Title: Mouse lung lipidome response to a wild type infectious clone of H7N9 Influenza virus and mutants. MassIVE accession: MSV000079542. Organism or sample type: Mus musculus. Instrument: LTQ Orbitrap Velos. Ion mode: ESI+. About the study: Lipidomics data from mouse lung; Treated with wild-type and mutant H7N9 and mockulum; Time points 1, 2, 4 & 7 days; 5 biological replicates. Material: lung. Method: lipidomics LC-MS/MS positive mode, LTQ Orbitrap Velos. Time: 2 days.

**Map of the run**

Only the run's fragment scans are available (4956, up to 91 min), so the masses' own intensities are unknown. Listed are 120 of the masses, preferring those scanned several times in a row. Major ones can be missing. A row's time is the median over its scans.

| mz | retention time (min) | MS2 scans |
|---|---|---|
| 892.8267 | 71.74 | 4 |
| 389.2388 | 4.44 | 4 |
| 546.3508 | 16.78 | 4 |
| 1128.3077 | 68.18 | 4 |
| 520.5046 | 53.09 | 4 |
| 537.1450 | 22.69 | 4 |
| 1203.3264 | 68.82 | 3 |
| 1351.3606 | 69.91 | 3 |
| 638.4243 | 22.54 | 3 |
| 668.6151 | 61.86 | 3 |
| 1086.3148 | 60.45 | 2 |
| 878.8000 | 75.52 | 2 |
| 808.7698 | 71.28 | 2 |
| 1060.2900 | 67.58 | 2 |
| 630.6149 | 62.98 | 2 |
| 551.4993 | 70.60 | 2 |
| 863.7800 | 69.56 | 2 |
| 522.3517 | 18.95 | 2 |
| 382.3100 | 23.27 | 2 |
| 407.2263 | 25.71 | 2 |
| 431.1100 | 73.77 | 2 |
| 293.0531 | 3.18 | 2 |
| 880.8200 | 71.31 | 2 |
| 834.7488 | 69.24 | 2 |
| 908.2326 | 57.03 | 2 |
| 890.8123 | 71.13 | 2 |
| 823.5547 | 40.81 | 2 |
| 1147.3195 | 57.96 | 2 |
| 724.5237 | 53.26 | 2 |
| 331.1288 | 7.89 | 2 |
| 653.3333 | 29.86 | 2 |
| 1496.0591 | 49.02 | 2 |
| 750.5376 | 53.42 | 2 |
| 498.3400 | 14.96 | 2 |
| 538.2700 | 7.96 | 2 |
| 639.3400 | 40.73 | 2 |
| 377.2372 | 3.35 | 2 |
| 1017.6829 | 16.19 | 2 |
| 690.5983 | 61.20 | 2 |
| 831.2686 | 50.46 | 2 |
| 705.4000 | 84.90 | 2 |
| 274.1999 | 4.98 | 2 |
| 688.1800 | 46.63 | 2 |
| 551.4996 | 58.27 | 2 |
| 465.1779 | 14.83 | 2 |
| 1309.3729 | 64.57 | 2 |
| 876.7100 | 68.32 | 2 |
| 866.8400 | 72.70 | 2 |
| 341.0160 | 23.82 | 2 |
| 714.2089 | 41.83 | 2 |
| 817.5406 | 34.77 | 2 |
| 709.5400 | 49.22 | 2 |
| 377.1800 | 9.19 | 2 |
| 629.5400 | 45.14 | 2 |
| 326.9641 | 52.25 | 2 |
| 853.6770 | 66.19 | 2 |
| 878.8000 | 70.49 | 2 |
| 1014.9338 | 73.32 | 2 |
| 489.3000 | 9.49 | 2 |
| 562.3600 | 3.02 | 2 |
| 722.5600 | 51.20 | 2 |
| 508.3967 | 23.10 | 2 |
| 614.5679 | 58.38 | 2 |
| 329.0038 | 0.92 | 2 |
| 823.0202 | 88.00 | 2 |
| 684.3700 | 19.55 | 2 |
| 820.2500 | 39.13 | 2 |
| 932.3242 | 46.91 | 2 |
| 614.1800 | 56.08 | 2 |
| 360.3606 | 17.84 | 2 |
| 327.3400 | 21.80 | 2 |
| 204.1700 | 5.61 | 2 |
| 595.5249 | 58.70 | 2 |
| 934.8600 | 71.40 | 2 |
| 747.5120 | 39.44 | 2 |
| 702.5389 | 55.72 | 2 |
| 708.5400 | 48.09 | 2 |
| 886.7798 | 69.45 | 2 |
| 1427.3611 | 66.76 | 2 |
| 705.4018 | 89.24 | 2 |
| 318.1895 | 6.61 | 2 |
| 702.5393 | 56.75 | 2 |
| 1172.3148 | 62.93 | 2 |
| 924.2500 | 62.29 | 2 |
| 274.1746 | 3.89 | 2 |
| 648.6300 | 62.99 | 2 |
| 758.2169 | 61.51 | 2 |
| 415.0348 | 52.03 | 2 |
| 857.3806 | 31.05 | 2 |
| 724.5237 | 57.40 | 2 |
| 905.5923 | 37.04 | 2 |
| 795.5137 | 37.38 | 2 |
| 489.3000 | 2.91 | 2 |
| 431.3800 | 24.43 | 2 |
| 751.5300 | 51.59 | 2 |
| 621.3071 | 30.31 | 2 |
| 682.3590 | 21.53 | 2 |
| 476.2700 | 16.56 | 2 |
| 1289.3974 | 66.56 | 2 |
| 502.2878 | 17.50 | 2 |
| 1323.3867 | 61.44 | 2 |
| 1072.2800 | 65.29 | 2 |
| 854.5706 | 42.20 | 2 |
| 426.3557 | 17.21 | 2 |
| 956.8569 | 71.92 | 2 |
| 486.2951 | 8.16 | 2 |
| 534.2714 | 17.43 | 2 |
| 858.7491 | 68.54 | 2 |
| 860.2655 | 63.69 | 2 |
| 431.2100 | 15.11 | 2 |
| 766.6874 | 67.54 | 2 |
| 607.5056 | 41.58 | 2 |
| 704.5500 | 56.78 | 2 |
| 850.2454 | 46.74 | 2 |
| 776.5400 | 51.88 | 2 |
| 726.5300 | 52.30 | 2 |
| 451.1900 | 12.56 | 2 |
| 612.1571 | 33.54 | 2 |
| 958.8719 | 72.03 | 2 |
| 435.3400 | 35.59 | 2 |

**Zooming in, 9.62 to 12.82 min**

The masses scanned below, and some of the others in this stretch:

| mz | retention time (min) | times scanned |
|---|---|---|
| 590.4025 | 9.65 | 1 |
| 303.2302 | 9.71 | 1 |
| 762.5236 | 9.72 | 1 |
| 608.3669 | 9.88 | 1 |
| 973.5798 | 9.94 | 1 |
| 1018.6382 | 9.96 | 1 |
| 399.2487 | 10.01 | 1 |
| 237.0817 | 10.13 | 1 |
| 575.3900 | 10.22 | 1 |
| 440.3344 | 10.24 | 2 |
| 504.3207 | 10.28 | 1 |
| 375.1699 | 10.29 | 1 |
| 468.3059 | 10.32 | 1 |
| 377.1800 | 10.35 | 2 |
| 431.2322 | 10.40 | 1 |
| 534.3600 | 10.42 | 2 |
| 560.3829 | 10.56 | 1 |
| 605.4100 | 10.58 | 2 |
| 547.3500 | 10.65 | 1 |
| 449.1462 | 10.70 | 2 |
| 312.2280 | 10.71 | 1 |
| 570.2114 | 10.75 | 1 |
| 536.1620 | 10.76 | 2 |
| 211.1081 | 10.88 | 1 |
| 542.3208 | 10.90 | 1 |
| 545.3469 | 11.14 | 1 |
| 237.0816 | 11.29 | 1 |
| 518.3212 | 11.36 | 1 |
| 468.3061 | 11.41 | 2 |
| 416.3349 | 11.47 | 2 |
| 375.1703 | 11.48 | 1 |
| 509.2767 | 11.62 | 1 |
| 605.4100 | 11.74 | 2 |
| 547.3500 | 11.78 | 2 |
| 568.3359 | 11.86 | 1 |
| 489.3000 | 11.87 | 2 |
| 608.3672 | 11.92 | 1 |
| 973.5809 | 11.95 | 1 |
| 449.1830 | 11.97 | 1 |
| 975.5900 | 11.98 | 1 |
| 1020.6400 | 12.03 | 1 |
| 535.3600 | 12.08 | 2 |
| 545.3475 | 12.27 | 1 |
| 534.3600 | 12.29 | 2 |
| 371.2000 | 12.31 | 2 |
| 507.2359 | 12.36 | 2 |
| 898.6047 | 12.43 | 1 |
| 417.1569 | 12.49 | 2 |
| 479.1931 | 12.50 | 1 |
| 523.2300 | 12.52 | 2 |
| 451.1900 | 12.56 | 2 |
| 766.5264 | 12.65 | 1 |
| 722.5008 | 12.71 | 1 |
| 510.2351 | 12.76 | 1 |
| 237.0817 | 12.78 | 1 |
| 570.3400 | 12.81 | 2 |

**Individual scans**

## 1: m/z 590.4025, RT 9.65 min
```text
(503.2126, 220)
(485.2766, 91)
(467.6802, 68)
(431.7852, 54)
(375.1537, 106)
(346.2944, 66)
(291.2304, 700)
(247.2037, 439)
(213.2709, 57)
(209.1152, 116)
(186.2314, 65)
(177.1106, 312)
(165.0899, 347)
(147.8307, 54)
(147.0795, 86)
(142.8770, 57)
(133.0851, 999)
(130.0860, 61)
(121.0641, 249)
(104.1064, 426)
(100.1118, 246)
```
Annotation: Low-mass fragments fit 133.0851 C6H13O3+, 130.0860 C6H12NO2+, 121.0641 C8H9O+, 104.1064 C5H14NO+, 100.1118 C6H14N+. Candidate ion formulas, none certain: C34H56NO7+ 0.50.

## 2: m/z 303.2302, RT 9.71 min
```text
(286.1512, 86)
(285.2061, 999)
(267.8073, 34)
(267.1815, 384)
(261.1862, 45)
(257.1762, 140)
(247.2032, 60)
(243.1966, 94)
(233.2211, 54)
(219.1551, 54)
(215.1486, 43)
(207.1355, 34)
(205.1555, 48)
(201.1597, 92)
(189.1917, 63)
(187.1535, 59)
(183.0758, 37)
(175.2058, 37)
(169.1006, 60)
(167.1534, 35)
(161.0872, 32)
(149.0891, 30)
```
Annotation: Composition C20H31O2+; not identified further. This scan alone may not settle the call. Much of the strong signal is not assigned to this ion.

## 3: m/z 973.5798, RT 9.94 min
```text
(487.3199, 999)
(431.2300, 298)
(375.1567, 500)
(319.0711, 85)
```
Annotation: Tentative composition C58H87O8P2+. Another ion of the same compound would help confirm this. Confidence 0.68.
Annotated peaks:
319.0711: C16H16O5P+
431.2300: C18H41O7P2+
487.3199: C33H43O3+

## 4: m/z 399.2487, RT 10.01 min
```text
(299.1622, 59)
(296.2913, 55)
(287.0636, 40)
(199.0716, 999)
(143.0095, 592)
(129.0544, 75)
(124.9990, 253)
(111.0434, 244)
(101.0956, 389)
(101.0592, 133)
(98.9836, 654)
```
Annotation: [M+H]+ of C18H39O7P; probably Tri(butoxyethyl)phosphate, CCCCOCCOP(=O)(OCCOCCCC)OCCOCCCC or a near isomer. Confidence 0.86. Likely class: Organic phosphoric acids and derivatives.
Annotated peaks:
98.9836: H4O4P+
101.0592: C5H9O2+
101.0956: C6H13O+
111.0434: C6H7O2+
124.9990: C2H6O4P+
129.0544: C6H9O3+
143.0095: C2H8O5P+
199.0716: C6H16O5P+
Candidates for C18H39O7P [M+H]+, with the chance of each:
Tri(butoxyethyl)phosphate, CCCCOCCOP(=O)(OCCOCCCC)OCCOCCCC (44%)
other (56%)

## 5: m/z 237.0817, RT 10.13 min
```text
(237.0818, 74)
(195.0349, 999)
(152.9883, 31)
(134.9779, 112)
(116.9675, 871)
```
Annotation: Likely inorganic or metal-containing ion. Confidence 0.93.

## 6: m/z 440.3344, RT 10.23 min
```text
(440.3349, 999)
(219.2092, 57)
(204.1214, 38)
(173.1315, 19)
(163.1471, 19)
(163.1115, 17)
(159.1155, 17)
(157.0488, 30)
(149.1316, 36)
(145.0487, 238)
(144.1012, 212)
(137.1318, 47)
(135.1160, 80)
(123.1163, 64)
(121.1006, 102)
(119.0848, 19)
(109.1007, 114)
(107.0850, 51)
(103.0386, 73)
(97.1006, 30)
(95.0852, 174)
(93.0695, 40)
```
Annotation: C25H46NO5+; most likely C25H45NO5 as [M+H]+. No structure assigned. Confidence 0.87.
Annotated peaks:
93.0695: C7H9+
95.0852: C7H11+
97.1006: C7H13+
103.0386: C4H7O3+
107.0850: C8H11+
109.1007: C8H13+
119.0848: C9H11+
121.1006: C9H13+
123.1163: C9H15+
135.1160: C10H15+
137.1318: C10H17+
144.1012: C7H14NO2+
145.0487: C6H9O4+
149.1316: C11H17+
157.0488: C7H9O4+
159.1155: C12H15+
163.1115: C11H15O+
163.1471: C12H19+
173.1315: C13H17+
204.1214: C9H18NO4+
219.2092: C16H27+
440.3349: precursor
Candidates for C25H45NO5 [M+H]+, with the chance of each:
CCCCCC=CCC=CCCCCCC(O)CC(=O)OC(CCC(=O)[O-])[N+](C)(C)C (in silico) (17%)
other (83%)

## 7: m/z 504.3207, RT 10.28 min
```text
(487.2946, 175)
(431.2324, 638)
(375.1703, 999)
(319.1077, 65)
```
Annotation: Tentative composition C29H47NO4P+. Confidence 0.59.
Annotated peaks:
319.1077: C17H20O4P+
375.1703: C21H28O4P+
431.2324: C25H36O4P+ loss of C4H11N
487.2946: C29H44O4P+ loss of NH3
Candidates for C29H43O4P [M+NH4]+, with the chance of each:
CC(C)(C)c1cc2c(c(C(C)(C)C)c1)OP(=O)(O)Oc1c(cc(C(C)(C)C)cc1C(C)(C)C)C2 (39%)
other (61%)

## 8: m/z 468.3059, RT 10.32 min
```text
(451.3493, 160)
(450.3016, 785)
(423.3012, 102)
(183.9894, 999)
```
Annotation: Tentative composition C22H47NO7P+. This scan alone may not settle the call.

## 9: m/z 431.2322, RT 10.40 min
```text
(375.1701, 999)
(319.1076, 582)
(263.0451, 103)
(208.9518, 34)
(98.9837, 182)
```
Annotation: Neutral losses: C4H8 to 375.1701. Candidate ion formulas, none certain: C25H36O4P+ 0.26.

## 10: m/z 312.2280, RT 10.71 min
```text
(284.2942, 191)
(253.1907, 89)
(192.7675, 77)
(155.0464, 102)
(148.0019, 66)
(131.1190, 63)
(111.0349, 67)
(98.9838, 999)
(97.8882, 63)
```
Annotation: Tentative composition C14H35NO4P+. This scan alone may not settle the call. Confidence 0.71.
Annotated peaks:
98.9838: H4O4P+
155.0464: C4H12O4P+
253.1907: C12H30O3P+ loss of C2H5NO

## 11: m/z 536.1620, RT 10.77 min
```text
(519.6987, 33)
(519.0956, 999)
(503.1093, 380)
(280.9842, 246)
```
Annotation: Likely siloxane background ion. This scan alone may not settle the call. Confidence 0.93.

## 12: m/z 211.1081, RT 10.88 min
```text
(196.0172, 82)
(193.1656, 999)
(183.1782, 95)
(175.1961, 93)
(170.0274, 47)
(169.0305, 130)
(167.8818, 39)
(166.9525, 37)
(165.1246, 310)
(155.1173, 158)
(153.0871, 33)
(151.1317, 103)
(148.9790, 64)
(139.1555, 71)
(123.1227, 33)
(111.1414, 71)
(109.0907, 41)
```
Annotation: Tentative composition C8H20O4P+. This scan alone may not settle the call. Much of the strong signal is not assigned to this ion.

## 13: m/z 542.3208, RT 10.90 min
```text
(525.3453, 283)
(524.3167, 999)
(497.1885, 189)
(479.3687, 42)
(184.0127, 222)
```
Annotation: Composition C28H49NO7P+; not identified further. This scan alone may not settle the call.

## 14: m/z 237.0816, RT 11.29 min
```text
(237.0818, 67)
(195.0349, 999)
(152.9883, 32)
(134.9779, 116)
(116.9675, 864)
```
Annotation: Likely inorganic or metal-containing ion. Confidence 0.93.

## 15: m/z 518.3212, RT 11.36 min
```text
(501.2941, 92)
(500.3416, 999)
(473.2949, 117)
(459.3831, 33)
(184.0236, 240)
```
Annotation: Composition C26H49NO7P+; not identified further. This scan alone may not settle the call. Much of the strong signal is not assigned to this ion.

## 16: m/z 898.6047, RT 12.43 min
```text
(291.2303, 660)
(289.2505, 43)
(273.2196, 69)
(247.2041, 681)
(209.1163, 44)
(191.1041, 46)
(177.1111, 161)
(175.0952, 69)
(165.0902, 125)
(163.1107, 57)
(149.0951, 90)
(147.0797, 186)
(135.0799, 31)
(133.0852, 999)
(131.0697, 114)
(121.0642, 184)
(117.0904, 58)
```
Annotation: [M+NH4]+ of C45H84O16; a weak lead is CCCCCCCCCc1ccc(OCCOCCOCCOCCOCCOCCOCCOCCOCCOCCOCCOCCOCCOCCOCCO)cc1 or something close to it. Confidence 0.52.
Annotated peaks:
117.0904: C6H13O2+
121.0642: C8H9O+
131.0697: C6H11O3+
133.0852: C6H13O3+
147.0797: C10H11O+
149.0951: C10H13O+
163.1107: C11H15O+
165.0902: C10H13O2+
175.0952: C8H15O4+
177.1111: C8H17O4+
209.1163: C12H17O3+
247.2041: C17H27O+
273.2196: C19H29O+
289.2505: C20H33O+
291.2303: C19H31O2+
Candidates for C45H84O16 [M+NH4]+, with the chance of each:
CCCCCCCCCc1ccc(OCCOCCOCCOCCOCCOCCOCCOCCOCCOCCOCCOCCOCCOCCOCCO)cc1 (13%)
CCCCCC(C)(CC)c1ccc(OCCOCCOCCOCCOCCOCCOCCOCCOCCOCCOCCOCCOCCOCCOCCO)cc1 (4%)
other (83%)

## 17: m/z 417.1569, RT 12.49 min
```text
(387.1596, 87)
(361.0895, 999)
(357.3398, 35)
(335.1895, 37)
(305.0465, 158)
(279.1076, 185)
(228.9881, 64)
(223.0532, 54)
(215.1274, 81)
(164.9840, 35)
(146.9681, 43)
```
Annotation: Tentative composition C19H31O6P2+. This scan alone may not settle the call. Much of the strong signal is not assigned to this ion.

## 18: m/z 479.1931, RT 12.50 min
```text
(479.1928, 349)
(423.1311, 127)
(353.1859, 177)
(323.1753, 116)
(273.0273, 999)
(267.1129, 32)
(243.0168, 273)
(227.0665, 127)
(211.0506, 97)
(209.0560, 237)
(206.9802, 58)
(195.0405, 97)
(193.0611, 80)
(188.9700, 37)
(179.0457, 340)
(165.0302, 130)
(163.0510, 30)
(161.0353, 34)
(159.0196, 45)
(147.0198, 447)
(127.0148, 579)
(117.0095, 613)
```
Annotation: C21H37O8P2+; most likely C21H36O8P2 as [M+H]+. No structure assigned. Confidence 0.81.
Annotated peaks:
127.0148: C2H8O4P+
147.0198: C5H8O3P+
159.0196: C6H8O3P+
165.0302: C5H10O4P+
179.0457: C6H12O4P+
193.0611: C7H14O4P+
195.0405: C6H12O5P+
206.9802: C2H9O7P2+
209.0560: C7H14O5P+
211.0506: C10H12O3P+
243.0168: C6H13O6P2+
273.0273: C7H15O7P2+
323.1753: C18H28O3P+
353.1859: C19H30O4P+
423.1311: C17H29O8P2+ loss of C4H8
479.1928: precursor
Candidates for C21H36O8P2 [M+H]+, with the chance of each:
COP(=O)(OC)OCC1(CO)COP(Oc2ccc(C(C)(C)C)cc2C(C)(C)C)OC1 (in silico) (13%)
other (87%)

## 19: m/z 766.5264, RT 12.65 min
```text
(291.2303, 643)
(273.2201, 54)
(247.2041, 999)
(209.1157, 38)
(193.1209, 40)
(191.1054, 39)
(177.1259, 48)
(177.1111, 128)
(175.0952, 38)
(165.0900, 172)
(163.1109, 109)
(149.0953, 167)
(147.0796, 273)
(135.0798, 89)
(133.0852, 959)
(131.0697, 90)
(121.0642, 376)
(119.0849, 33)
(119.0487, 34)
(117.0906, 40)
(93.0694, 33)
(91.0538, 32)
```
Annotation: [M+NH4]+ of C39H72O13; a weak lead is CCCCCCCCCc1ccc(OCCOCCOCCOCCOCCOCCOCCOCCOCCOCCOCCOCCO)cc1 or something close to it. Confidence 0.52.
Annotated peaks:
121.0642: C8H9O+
131.0697: C6H11O3+
133.0852: C6H13O3+
135.0798: C9H11O+
147.0796: C10H11O+
149.0953: C10H13O+
163.1109: C11H15O+
165.0900: C10H13O2+
177.1111: C8H17O4+
177.1259: C12H17O+
247.2041: C17H27O+
273.2201: C19H29O+
291.2303: C19H31O2+
Candidates for C39H72O13 [M+NH4]+, with the chance of each:
CCCCCCCCCc1ccc(OCCOCCOCCOCCOCCOCCOCCOCCOCCOCCOCCOCCO)cc1 (29%)
CCC(C)CCC(CC)c1ccc(OCCOCCOCCOCCOCCOCCOCCOCCOCCOCCOCCOCCO)cc1 (4%)
CCCCCCC(C)(C)c1ccc(OCCOCCOCCOCCOCCOCCOCCOCCOCCOCCOCCOCCO)cc1 (3%)
other (64%)

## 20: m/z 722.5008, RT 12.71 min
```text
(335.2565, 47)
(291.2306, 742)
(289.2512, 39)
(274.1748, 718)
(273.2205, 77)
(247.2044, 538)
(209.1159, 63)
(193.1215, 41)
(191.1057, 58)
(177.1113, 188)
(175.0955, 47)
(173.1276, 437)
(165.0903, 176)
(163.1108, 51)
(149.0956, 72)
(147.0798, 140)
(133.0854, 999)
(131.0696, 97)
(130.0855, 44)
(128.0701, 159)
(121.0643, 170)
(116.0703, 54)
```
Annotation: [M+NH4]+ of C37H68O12; a weak lead is CCCCCCCCCc1ccc(OCCOCCOCCOCCOCCOCCOCCOCCOCCOCCOCCO)cc1 or something close to it. Confidence 0.52.
Annotated peaks:
121.0643: C8H9O+
131.0696: C6H11O3+
133.0854: C6H13O3+
147.0798: C10H11O+
149.0956: C10H13O+
163.1108: C11H15O+
165.0903: C10H13O2+
175.0955: C8H15O4+
177.1113: C8H17O4+
191.1057: C12H15O2+
193.1215: C12H17O2+
209.1159: C12H17O3+
247.2044: C17H27O+
273.2205: C19H29O+
291.2306: C19H31O2+
335.2565: C21H35O3+
Candidates for C37H68O12 [M+NH4]+, with the chance of each:
CCCCCCCCCc1ccc(OCCOCCOCCOCCOCCOCCOCCOCCOCCOCCOCCO)cc1 (32%)
CCC(C)CCC(CC)c1ccc(OCCOCCOCCOCCOCCOCCOCCOCCOCCOCCOCCO)cc1 (4%)
CCCCCCC(C)(C)c1ccc(OCCOCCOCCOCCOCCOCCOCCOCCOCCOCCOCCO)cc1 (3%)
other (61%)

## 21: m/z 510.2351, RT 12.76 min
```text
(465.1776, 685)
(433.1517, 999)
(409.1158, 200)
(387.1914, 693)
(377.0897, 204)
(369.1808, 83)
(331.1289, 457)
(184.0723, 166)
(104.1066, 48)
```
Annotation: Neutral losses: C2H7N to 465.1776. Candidate ion formulas, none certain: C31H32N3O4+ 0.40.

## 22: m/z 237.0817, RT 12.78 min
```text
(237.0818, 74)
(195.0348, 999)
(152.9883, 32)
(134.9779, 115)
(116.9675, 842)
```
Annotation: Likely inorganic or metal-containing ion. Confidence 0.93.

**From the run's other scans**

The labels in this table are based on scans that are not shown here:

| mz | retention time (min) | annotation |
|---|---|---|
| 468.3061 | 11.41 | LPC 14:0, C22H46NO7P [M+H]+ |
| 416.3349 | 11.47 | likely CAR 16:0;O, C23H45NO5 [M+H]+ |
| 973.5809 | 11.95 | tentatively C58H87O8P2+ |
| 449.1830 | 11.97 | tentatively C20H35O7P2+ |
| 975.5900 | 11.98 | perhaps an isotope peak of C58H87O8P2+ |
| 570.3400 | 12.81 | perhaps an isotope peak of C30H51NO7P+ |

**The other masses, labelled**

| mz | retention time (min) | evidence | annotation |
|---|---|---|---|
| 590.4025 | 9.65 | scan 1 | no label |
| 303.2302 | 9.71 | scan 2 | probably C20H31O2+ (the spectrum may be mixed) |
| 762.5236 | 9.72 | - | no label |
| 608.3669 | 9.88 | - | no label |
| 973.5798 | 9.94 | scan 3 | tentatively C58H87O8P2+ |
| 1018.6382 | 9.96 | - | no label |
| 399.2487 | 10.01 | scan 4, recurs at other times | likely Tri(butoxyethyl)phosphate or an isomer, C18H39O7P [M+H]+, usually a lab contaminant (perhaps background, or a peak's tail) |
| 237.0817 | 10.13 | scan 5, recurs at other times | probably an inorganic or metal-containing ion (perhaps background, or a peak's tail) |
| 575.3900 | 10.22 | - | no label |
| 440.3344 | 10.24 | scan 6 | probably C25H45NO5 [M+H]+ |
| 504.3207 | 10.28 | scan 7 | tentatively C29H47NO4P+ |
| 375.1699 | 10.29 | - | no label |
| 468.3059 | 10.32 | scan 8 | tentatively C22H47NO7P+ |
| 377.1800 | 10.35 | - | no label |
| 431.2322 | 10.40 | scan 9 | no label |
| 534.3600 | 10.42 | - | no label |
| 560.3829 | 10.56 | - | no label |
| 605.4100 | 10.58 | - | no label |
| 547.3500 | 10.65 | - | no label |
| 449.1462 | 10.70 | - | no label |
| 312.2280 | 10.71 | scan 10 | tentatively C14H35NO4P+ |
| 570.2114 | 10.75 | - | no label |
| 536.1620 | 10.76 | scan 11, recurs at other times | probably a siloxane background ion (perhaps background, or a peak's tail) |
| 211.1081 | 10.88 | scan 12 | tentatively C8H20O4P+ (the spectrum may be mixed) |
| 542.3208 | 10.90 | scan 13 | probably C28H49NO7P+ |
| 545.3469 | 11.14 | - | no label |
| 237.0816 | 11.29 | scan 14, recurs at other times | probably an inorganic or metal-containing ion (perhaps background, or a peak's tail) |
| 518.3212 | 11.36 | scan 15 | probably C26H49NO7P+ (the spectrum may be mixed) |
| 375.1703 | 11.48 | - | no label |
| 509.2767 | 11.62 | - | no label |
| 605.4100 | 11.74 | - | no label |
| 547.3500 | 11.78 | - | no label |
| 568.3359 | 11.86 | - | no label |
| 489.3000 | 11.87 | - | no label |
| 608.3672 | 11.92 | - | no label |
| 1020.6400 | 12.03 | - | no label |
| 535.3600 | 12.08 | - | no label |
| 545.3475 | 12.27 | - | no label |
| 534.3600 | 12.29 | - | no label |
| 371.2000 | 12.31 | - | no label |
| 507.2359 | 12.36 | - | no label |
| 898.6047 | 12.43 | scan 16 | tentatively CCCCCCCCCc1ccc(OCCOCCOCCOCCOCCOCCOCCOCCOCCOCCOCCOCCOCCOCCOCCO)cc1 or an isomer, C45H84O16 [M+NH4]+, usually a lab contaminant |
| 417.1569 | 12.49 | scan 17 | tentatively C19H31O6P2+ (the spectrum may be mixed) |
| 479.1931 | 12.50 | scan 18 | probably C21H36O8P2 [M+H]+ |
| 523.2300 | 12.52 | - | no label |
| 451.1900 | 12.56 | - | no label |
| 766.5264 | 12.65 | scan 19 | tentatively CCCCCCCCCc1ccc(OCCOCCOCCOCCOCCOCCOCCOCCOCCOCCOCCOCCO)cc1 or an isomer, C39H72O13 [M+NH4]+, usually a lab contaminant |
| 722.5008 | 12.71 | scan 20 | tentatively CCCCCCCCCc1ccc(OCCOCCOCCOCCOCCOCCOCCOCCOCCOCCOCCO)cc1 or an isomer, C37H68O12 [M+NH4]+, usually a lab contaminant |
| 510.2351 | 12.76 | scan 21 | no label |
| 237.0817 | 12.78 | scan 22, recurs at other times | probably an inorganic or metal-containing ion (perhaps background, or a peak's tail) |